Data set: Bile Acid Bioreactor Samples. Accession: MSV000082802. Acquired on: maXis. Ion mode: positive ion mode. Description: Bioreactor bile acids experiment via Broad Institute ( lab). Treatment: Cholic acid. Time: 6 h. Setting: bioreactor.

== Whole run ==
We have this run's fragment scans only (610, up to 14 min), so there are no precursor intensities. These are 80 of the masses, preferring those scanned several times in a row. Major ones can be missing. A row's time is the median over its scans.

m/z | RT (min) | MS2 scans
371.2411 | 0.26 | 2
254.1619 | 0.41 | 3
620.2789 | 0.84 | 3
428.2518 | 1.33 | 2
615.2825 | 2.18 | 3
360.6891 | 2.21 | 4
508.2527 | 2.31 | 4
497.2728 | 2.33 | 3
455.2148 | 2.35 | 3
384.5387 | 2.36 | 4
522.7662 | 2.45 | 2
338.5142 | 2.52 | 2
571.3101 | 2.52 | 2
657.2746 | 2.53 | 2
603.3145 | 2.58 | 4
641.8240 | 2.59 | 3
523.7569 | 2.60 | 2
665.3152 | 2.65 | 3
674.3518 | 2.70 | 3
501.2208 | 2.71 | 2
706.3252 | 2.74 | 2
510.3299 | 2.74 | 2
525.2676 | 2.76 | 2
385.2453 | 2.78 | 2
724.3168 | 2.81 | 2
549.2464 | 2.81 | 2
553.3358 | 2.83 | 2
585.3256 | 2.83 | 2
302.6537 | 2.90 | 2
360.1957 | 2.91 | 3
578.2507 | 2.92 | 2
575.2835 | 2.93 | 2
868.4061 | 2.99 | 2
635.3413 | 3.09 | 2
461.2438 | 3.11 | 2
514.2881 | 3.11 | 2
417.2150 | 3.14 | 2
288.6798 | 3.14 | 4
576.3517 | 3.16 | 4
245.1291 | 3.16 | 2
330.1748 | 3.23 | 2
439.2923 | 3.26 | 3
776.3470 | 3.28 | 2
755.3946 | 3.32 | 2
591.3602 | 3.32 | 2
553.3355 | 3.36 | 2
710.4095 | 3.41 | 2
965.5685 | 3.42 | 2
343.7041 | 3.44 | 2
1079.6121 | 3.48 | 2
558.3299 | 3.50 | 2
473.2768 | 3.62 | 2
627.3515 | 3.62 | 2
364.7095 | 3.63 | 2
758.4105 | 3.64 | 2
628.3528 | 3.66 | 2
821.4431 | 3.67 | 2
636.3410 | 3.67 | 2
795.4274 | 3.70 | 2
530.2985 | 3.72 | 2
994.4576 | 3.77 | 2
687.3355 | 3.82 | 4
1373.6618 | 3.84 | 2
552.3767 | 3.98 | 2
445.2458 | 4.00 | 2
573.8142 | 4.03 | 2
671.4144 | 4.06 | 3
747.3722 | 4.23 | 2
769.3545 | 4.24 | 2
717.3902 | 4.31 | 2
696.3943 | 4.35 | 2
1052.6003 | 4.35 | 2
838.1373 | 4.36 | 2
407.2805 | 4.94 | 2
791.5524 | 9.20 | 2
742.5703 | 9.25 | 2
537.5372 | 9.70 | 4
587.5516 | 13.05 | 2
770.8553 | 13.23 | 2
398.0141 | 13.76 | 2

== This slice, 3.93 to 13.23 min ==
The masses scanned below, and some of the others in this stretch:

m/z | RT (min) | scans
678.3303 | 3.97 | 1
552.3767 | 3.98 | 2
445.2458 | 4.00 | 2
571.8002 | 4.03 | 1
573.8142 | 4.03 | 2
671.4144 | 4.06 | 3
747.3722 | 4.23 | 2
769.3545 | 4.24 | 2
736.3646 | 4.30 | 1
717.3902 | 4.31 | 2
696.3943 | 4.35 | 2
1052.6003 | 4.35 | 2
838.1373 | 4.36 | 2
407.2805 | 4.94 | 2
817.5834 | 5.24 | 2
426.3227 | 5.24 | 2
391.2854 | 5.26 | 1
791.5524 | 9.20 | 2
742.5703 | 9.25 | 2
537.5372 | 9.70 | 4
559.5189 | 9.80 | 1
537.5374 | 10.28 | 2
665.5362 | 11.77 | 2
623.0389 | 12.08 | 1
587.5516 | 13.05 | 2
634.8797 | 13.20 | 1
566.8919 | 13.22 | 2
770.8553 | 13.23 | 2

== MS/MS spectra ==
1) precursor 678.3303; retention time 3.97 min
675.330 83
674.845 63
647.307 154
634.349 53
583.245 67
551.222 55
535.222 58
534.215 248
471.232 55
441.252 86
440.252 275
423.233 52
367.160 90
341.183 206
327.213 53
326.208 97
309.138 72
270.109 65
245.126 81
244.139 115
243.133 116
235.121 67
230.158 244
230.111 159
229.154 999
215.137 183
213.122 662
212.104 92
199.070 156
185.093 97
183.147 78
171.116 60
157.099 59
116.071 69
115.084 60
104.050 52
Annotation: By mass alone: 171.116 C13H15+. No formula scored well. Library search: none.

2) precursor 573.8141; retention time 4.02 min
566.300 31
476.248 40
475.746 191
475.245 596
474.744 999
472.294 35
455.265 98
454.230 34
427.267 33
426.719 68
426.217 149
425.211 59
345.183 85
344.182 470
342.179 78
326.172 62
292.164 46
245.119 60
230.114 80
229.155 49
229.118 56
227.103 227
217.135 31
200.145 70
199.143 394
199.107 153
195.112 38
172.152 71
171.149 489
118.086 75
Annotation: By mass alone: 171.149 C9H19N2O+, 118.086 C5H12NO2+. No formula scored well. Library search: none.

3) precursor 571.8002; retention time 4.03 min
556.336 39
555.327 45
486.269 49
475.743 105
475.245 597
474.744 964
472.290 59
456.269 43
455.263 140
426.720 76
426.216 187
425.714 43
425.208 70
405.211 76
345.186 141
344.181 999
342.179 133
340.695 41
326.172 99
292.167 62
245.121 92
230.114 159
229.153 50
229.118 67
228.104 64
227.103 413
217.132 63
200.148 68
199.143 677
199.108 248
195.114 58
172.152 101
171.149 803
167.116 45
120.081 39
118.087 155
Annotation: By mass alone: 171.149 C9H19N2O+, 118.087 C5H12NO2+. No formula scored well. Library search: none.

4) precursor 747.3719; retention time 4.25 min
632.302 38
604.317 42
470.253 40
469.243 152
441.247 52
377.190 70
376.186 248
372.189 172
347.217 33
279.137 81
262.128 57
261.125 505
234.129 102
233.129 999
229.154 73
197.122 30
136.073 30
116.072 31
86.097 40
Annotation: Likely formula C39H50N6O9 ([M+H]+, ion C39H51N6O9+).

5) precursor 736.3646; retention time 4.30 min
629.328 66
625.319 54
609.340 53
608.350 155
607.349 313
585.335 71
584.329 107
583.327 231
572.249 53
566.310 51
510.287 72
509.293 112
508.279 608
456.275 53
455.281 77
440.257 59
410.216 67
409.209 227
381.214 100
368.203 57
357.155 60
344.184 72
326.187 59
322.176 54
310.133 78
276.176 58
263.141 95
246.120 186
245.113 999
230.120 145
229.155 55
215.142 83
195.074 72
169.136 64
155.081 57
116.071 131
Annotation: By mass alone: 155.081 C7H11N2O2+, 116.071 C5H10NO2+. No formula scored well. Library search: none.

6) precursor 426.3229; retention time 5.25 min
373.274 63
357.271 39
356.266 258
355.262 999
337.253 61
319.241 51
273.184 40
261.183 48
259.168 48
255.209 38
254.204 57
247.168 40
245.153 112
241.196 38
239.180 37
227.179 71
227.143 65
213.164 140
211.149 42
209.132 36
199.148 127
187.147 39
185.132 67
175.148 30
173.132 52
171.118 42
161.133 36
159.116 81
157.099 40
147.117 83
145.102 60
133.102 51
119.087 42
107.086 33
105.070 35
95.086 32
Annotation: [M+NH4]+ of cholic acid (C24H40O5); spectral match. CC(CCC(=O)O)C1CCC2C3C(O)CC4CC(O)CCC4(C)C3CC(O)C12C.
Assigned peaks:
- 355.262: C24H35O2+
- 337.253: C24H33O+
- 227.179: C17H23+
- 227.143: C16H19O+
- 213.164: C16H21+
- 211.149: C16H19+
- 209.132: C16H17+
- 199.148: C15H19+
- 185.132: C14H17+
- 175.148: C13H19+
- 173.132: C13H17+
- 171.118: C13H15+
- 161.133: C12H17+
- 159.116: C12H15+
- 147.117: C11H15+
- 145.102: C11H13+
- 107.086: C8H11+
- 105.070: C8H9+
- 95.086: C7H11+

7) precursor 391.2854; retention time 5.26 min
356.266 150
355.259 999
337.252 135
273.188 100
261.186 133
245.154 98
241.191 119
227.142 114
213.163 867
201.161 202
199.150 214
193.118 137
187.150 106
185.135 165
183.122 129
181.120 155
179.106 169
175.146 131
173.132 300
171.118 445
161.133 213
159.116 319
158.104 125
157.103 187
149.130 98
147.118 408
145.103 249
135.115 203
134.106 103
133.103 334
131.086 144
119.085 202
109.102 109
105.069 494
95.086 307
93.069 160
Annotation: Comes out with scan 6, and together they fit one molecule, C24H40O5, as [M+NH4]+ there and [M+H-H2O]+ here. So this ion is probably C24H39O4+.

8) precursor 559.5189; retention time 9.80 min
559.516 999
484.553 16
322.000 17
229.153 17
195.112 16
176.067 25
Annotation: Composition C34H68N2NaO2+; not identified further. Another ion of the same compound would help confirm this.

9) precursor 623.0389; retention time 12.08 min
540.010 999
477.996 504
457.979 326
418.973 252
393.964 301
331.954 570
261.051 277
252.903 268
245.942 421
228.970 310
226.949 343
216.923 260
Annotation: Reads as inorganic or metal-containing ion. Confidence 0.65.

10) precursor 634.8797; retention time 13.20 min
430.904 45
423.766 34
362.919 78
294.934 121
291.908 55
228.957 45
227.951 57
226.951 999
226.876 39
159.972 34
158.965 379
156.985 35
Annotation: Reads as salt cluster ion. Confidence 0.80.

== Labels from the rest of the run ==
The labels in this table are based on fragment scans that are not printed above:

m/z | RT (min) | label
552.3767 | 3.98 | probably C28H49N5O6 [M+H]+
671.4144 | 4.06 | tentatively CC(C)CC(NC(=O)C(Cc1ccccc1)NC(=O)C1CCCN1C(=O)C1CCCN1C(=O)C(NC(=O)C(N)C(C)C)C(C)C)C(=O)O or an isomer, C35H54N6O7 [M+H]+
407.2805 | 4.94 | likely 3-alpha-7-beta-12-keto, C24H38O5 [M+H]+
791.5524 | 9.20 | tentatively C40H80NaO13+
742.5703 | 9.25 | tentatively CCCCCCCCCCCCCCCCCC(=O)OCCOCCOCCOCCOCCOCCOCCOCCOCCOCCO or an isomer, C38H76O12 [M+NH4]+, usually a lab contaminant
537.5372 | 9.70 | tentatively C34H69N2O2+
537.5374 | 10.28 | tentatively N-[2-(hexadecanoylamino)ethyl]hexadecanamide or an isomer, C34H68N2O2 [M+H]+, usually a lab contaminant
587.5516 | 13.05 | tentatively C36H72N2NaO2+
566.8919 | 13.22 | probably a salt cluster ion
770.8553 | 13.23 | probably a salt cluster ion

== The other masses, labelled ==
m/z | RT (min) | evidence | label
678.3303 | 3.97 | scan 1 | not assigned
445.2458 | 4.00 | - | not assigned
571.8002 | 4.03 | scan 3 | not assigned
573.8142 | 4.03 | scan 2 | not assigned
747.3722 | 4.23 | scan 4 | probably C39H50N6O9 [M+H]+
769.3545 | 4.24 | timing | probably [M+Na]+ of the molecule that gives 747.3722 (C39H50N6O9)
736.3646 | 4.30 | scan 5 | not assigned
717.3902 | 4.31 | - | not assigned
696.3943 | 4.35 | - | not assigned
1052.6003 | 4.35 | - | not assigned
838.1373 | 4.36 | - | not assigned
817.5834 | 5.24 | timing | probably [2M+H]+ of the molecule that gives 426.3227 (putatively cholic acid)
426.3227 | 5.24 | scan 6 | putatively cholic acid, C24H40O5 [M+NH4]+
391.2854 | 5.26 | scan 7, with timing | probably [M+H-H2O]+ of the molecule that gives 426.3227 (putatively cholic acid)
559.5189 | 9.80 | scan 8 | probably C34H68N2NaO2+
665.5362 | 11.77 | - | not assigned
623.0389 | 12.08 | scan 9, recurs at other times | probably an inorganic or metal-containing ion (perhaps background, or a peak's tail)
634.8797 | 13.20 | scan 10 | probably a salt cluster ion

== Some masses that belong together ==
- At 4.23 min, 2 masses probably come from one molecule, C39H50N6O9: 747.3722 [M+H]+ and 769.3545 [M+Na]+.
- At 5.24 min, 3 masses probably come from one molecule, putatively cholic acid (C24H40O5): 426.3227 [M+NH4]+, 391.2854 [M+H-H2O]+ and 817.5834 [2M+H]+.